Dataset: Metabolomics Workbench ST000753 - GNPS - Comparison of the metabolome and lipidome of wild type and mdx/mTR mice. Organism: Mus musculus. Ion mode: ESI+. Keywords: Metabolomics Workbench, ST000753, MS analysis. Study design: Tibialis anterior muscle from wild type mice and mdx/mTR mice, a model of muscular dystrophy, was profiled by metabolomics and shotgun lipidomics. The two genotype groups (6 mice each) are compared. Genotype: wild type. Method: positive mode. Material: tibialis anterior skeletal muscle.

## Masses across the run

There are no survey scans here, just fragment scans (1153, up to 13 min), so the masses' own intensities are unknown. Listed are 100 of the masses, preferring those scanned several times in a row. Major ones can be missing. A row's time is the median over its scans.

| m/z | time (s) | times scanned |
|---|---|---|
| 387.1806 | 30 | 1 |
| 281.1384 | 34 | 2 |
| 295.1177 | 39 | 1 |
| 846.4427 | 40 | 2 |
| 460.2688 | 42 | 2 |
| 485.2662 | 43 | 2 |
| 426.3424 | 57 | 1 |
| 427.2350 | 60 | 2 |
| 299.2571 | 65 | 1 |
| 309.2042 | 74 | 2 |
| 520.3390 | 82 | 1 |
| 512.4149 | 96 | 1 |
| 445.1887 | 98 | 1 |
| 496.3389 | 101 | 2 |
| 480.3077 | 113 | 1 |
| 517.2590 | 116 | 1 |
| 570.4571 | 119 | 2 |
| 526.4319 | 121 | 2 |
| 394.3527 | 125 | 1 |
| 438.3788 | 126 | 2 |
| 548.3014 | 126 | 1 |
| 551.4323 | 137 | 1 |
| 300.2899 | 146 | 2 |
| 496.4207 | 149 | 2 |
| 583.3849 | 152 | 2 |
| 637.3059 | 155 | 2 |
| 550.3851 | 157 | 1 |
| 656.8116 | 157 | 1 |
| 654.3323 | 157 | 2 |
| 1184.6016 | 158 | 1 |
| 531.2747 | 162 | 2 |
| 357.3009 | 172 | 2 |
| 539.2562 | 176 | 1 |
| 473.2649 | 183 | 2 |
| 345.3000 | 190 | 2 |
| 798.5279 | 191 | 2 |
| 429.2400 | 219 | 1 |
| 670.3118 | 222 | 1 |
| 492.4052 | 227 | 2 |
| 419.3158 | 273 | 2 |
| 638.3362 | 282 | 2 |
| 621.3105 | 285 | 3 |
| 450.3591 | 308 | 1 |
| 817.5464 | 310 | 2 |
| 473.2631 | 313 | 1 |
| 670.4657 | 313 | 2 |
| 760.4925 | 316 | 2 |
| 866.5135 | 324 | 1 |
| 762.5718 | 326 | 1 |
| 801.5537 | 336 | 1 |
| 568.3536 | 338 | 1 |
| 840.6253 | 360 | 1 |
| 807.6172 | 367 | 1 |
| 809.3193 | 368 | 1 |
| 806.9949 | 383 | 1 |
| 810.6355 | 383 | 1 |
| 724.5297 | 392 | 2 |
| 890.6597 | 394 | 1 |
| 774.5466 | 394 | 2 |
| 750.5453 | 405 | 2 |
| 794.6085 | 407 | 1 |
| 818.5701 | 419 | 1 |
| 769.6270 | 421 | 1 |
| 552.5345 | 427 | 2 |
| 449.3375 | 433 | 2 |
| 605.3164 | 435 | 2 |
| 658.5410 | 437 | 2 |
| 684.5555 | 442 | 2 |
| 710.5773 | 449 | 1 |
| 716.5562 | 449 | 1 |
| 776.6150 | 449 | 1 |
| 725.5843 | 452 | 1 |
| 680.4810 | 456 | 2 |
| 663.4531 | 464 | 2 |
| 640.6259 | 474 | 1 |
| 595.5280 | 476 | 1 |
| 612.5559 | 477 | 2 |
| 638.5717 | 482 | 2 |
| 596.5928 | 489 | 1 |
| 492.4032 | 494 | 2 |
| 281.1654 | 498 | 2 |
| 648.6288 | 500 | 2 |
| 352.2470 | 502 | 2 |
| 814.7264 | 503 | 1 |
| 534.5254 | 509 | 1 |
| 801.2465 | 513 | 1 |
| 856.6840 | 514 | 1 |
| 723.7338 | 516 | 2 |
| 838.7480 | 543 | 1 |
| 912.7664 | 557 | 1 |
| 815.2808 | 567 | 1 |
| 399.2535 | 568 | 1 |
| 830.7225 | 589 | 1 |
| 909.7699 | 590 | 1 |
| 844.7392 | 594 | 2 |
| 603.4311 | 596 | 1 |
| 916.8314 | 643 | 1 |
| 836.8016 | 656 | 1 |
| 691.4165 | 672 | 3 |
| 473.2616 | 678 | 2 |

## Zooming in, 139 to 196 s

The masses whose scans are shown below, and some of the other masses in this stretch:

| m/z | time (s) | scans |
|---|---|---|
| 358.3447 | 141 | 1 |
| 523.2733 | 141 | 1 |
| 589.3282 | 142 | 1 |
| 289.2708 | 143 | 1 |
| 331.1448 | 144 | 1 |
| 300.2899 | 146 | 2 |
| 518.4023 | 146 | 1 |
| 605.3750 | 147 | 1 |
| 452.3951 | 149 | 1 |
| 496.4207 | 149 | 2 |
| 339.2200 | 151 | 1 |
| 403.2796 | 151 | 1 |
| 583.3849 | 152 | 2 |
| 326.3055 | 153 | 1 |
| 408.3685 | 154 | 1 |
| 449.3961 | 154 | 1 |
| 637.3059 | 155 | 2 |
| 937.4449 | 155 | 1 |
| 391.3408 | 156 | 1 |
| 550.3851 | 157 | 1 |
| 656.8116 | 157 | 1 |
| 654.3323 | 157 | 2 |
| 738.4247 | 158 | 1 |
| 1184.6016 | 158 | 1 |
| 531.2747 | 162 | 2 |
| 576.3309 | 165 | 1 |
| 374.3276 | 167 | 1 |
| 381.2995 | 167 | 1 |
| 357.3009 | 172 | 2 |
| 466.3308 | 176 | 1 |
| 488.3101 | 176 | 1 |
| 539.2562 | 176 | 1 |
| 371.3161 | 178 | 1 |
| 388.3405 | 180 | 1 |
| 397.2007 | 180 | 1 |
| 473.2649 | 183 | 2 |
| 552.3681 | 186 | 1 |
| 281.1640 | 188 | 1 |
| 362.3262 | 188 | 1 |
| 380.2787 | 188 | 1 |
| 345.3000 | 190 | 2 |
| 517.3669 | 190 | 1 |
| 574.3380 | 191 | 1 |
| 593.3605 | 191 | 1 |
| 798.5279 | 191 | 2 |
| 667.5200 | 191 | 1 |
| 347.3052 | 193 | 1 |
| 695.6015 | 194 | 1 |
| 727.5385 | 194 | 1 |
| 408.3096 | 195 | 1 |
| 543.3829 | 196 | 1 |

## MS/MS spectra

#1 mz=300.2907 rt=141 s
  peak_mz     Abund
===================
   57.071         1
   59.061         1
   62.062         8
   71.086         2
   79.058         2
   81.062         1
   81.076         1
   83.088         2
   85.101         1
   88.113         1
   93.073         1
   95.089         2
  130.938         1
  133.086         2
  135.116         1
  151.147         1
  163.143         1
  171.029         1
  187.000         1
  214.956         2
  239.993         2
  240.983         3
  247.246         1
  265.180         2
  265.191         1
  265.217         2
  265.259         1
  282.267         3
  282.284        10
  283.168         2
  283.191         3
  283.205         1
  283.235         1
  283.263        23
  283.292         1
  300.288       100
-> Composition C18H38NO2+; not identified further.

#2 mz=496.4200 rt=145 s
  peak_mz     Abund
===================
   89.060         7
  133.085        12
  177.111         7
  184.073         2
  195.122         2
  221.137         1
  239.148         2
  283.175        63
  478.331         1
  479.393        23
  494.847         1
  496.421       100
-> Likely formula C26H54O7 ([M+NH4]+, ion C26H58NO7+). Estimated probability 0.99.
Annotated peaks: 283.175 C12H27O7+; 479.393 C26H55O7+ loss of NH3; 496.421 C26H58NO7+ precursor

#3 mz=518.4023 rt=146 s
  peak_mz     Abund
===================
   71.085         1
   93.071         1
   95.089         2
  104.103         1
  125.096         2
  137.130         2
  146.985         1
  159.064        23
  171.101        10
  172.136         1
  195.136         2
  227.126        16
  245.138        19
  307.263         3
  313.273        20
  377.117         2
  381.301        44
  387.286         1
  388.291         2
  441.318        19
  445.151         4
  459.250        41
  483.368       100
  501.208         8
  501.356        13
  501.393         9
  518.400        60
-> Composition C26H57NNaO7+; not identified further. This ion alone may not settle the call. Estimated probability 0.97.
Annotated peaks: 159.064 C7H11O4+; 171.101 C9H15O3+; 245.138 C12H21O5+; 381.301 C23H41O4+; 518.400 C26H57NNaO7+ precursor

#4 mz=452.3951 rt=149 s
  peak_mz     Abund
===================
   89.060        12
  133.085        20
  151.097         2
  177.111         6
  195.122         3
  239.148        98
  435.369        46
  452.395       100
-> Likely formula C24H50O6 ([M+NH4]+, ion C24H54NO6+). Estimated probability 0.98.
Possible structures for C24H50O6 [M+NH4]+ (probability): 43% CCCCCCCCCCCCCCOCCOCCOCCOCCOCCO; 5% CCCCCCCCCCCCC(C)OCCOCCOCCOCCOCCO (in silico); 52% something else
Annotated peaks: 239.148 C10H23O6+; 435.369 C24H51O6+ loss of NH3; 452.395 C24H54NO6+ precursor

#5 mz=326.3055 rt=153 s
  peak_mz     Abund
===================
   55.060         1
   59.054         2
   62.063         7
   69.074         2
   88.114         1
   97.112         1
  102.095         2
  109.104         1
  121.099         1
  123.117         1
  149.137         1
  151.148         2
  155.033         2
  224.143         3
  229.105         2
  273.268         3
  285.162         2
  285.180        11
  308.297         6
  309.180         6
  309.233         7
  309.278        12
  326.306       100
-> Composition C20H40NO2+; not identified further.

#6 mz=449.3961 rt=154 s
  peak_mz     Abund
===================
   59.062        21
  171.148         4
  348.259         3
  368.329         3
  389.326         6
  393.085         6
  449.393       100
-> Composition C24H53N2O5+; not identified further. This ion alone may not settle the call.

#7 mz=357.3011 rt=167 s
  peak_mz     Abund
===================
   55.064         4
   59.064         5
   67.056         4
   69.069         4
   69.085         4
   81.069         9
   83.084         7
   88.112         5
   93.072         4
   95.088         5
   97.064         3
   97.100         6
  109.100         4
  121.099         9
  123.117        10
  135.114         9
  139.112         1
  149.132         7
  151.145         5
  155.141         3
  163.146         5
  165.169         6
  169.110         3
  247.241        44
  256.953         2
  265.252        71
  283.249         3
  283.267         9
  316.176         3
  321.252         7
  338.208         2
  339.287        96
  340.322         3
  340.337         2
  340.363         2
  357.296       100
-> Formula candidates: C21H41O4+ 0.91. The first would be C21H40O4 as [M+H]+. If C21H41O4+: peaks explained: 339.287 C21H39O3+, 265.252 C18H33O+, 247.241 C18H31+, 149.132 C11H17+, 123.117 C9H15+, 109.100 C8H13+, 81.069 C6H9+. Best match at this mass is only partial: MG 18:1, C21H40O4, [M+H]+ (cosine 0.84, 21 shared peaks).

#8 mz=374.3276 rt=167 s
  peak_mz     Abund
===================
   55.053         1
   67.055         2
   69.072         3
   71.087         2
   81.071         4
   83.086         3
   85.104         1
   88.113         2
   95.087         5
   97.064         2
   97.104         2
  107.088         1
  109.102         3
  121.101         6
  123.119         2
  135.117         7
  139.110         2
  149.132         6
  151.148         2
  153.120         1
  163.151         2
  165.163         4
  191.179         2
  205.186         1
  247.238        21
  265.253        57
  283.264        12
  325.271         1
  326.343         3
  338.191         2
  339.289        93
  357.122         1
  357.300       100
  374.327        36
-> [M+NH4]+ of MG 18:1, C21H40O4. Estimated probability 0.90.
Annotated peaks: 121.101 C9H13+; 135.117 C10H15+; 149.132 C11H17+; 265.253 C18H33O+; 283.264 C18H35O2+ loss of C3H9NO2; 339.289 C21H39O3+ loss of H2O + NH3; 357.300 C21H41O4+ loss of NH3; 374.327 C21H44NO4+ precursor

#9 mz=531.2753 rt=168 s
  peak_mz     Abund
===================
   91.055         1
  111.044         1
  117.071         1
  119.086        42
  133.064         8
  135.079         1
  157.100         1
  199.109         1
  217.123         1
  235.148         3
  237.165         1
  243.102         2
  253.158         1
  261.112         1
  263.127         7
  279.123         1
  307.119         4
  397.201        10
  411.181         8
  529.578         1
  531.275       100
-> By mass alone: 119.086 C9H11+. Formula candidates: C33H39O6+ 0.30. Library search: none.

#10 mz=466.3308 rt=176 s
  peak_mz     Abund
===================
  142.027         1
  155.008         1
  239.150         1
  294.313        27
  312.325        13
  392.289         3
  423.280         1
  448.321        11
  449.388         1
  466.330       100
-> Ion formula probably C23H49NO6P+. This ion alone may not settle the call.

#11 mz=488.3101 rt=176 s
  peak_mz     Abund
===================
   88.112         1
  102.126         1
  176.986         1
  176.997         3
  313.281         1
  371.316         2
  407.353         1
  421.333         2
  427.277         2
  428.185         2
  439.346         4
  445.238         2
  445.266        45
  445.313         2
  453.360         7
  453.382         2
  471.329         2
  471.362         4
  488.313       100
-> Ion formula probably C23H48NNaO6P+. A better scan would help confirm this.

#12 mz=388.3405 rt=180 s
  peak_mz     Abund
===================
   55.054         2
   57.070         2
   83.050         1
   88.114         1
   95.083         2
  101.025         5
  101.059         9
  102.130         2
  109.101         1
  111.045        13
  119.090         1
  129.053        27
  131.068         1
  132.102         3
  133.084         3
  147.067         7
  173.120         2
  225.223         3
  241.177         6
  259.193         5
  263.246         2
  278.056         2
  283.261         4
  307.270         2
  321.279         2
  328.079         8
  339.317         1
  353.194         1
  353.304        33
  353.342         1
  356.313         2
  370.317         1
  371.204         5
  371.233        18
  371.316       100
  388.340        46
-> Likely formula C22H42O4 ([M+NH4]+, ion C22H46NO4+). A better scan would help confirm this. Estimated probability 0.85.
Possible structures for C22H42O4 [M+NH4]+ (probability): 19% Dioctyl adipate, CCCCCCCCOC(=O)CCCCC(=O)OCCCCCCCC; 9% 6-hexadecoxy-6-oxohexanoic acid, CCCCCCCCCCCCCCCCOC(=O)CCCCC(=O)O; 7% Di(2-ethylhexyl) adipate, CCCCC(CC)COC(=O)CCCCC(=O)OCC(CC)CCCC; 6% 4-octadecoxy-4-oxobutanoic acid, CCCCCCCCCCCCCCCCCCOC(=O)CCC(=O)O; 59% something else
Annotated peaks: 111.045 C6H7O2+; 353.304 C22H41O3+ loss of H2O + NH3; 371.316 C22H43O4+ loss of NH3; 388.340 C22H46NO4+ precursor

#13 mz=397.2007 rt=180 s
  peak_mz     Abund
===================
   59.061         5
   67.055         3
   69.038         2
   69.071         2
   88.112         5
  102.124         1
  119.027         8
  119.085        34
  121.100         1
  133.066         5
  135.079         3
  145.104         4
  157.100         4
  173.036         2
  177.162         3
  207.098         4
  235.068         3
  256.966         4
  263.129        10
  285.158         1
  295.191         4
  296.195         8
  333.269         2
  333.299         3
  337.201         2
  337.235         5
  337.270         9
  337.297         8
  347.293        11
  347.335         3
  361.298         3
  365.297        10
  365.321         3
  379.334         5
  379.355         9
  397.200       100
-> Ion formula probably C24H29O5+.

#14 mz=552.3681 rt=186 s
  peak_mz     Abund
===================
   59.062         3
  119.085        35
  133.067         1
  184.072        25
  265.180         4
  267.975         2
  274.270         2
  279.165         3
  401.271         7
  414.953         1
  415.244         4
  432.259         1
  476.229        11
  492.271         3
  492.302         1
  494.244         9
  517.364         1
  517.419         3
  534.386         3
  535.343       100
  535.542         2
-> Losses from the precursor: NH3 to 535.343. By mass alone: 119.085 C9H11+. Formula: undetermined. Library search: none.

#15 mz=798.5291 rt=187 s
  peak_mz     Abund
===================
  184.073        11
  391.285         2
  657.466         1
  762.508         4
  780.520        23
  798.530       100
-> Losses from the precursor: H2O to 780.520, 2 H2O to 762.508. Formula: undetermined. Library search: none.

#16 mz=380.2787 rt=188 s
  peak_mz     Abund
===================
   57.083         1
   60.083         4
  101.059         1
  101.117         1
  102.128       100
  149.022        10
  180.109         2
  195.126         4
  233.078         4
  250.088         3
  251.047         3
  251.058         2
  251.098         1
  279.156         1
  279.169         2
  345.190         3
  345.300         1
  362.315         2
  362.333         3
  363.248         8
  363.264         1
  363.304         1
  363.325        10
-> By mass alone: 102.128 C6H16N+. Formula candidates: C22H38NO4+ 0.15. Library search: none.

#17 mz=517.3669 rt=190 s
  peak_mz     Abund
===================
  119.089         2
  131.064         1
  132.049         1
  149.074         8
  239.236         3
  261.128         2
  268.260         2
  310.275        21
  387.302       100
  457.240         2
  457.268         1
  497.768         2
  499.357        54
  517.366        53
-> Likely formula C27H52N2O5S ([M+H]+, ion C27H53N2O5S+). Estimated probability 0.95. Class: Fatty Acyls.
Possible structures for C27H52N2O5S [M+H]+ (probability): 17% CCCCCCCCCCCCCCCC(=O)SCCNC(=O)CCNC(=O)C(O)C(C)(C)CO (in silico); 83% something else
Annotated peaks: 149.074 C5H13N2OS+; 310.275 C19H36NO2+; 499.357 C27H51N2O4S+ loss of H2O; 517.366 C27H53N2O5S+ precursor

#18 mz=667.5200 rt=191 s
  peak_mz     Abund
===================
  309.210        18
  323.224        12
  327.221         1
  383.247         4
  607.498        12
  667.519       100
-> Losses from the precursor: C2H4O2 to 607.498. Formula candidates: C36H77O6P2+ 0.20. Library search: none.

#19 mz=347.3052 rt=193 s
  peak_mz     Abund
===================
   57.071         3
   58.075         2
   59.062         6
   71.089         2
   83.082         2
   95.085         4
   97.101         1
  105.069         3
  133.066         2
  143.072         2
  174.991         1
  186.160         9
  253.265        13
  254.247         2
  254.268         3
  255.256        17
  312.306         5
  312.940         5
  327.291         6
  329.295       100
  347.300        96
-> Losses from the precursor: H2O to 329.295. Formula candidates: C22H39N2O+ 0.93. The first would be C22H38N2O as [M+H]+. If C22H39N2O+: peaks explained: 329.295 C22H37N2+, 253.265 C16H33N2+, 95.085 C7H11+. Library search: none.

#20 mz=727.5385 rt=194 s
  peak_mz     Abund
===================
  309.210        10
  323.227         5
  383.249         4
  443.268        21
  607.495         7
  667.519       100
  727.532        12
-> Losses from the precursor: C2H4O2 to 667.519. Formula candidates: C38H81O8P2+ 0.11. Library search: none.

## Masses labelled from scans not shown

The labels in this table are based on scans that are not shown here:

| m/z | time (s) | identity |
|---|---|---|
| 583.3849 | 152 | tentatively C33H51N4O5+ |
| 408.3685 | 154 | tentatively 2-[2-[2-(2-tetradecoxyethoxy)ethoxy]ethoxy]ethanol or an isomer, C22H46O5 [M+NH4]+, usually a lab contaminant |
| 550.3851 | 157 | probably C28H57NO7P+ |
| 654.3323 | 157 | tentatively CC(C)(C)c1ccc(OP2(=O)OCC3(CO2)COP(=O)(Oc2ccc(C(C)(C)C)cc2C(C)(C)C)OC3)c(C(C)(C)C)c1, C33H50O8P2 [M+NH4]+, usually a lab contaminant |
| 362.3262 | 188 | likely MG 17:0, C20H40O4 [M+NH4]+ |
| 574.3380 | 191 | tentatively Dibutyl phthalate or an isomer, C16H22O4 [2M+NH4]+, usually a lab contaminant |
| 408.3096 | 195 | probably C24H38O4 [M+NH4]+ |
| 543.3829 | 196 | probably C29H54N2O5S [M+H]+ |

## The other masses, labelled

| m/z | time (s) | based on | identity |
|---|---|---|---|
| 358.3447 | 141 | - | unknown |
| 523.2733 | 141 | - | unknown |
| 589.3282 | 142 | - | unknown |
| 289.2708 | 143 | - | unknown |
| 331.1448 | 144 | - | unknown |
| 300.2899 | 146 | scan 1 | probably C18H38NO2+ |
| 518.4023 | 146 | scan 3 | probably C26H57NNaO7+ |
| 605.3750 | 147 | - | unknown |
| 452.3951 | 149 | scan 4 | probably C24H50O6 [M+NH4]+ |
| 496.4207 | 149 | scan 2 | probably C26H54O7 [M+NH4]+ |
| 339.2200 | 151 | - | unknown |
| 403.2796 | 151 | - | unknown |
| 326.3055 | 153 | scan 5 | probably C20H40NO2+ |
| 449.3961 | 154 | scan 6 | probably C24H53N2O5+ |
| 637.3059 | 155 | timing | probably [M+H]+ of the molecule that gives 654.3323 (C33H50O8P2), usually a lab contaminant |
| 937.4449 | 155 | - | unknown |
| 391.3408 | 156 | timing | probably [M+H]+ of the molecule that gives 408.3685 (C22H46O5), usually a lab contaminant |
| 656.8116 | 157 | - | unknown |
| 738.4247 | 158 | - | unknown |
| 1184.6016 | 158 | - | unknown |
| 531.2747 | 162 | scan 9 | unknown |
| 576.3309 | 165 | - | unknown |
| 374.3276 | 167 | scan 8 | MG 18:1, C21H40O4 [M+NH4]+ |
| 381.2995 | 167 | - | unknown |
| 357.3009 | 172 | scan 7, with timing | probably [M+H]+ of the molecule that gives 374.3276 (MG 18:1) |
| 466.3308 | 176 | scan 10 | tentatively C23H49NO6P+ |
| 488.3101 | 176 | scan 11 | tentatively C23H48NNaO6P+ |
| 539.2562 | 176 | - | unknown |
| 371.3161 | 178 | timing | probably [M+H]+ of the molecule that gives 388.3405 (C22H42O4) |
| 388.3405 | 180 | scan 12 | probably C22H42O4 [M+NH4]+ |
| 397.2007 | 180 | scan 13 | tentatively C24H29O5+ |
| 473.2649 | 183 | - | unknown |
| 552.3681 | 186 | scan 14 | unknown |
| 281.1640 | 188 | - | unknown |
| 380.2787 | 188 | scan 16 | unknown |
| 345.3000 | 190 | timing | probably [M+H]+ of the molecule that gives 362.3262 (likely MG 17:0) |
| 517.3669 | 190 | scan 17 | probably C27H52N2O5S [M+H]+ |
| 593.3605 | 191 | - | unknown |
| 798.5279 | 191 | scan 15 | unknown |
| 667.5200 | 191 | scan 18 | unknown |
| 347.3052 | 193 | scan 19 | unknown |
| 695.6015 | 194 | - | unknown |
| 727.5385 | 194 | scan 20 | unknown |

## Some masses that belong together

- At 154 s, 2 masses probably come from one molecule, tentatively 2-[2-[2-(2-tetradecoxyethoxy)ethoxy]ethoxy]ethanol or an isomer (C22H46O5), usually a lab contaminant: 408.3685 [M+NH4]+ and 391.3408 [M+H]+.
- At 157 s, 2 masses probably come from one molecule, tentatively CC(C)(C)c1ccc(OP2(=O)OCC3(CO2)COP(=O)(Oc2ccc(C(C)(C)C)cc2C(C)(C)C)OC3)c(C(C)(C)C)c1 (C33H50O8P2), usually a lab contaminant: 654.3323 [M+NH4]+ and 637.3059 [M+H]+.
- At 167 s, 2 masses probably come from one molecule, MG 18:1 (C21H40O4): 374.3276 [M+NH4]+ and 357.3009 [M+H]+.
- At 180 s, 2 masses probably come from one molecule, C22H42O4: 388.3405 [M+NH4]+ and 371.3161 [M+H]+.
- At 188 s, 2 masses probably come from one molecule, likely MG 17:0 (C20H40O4): 362.3262 [M+NH4]+ and 345.3000 [M+H]+.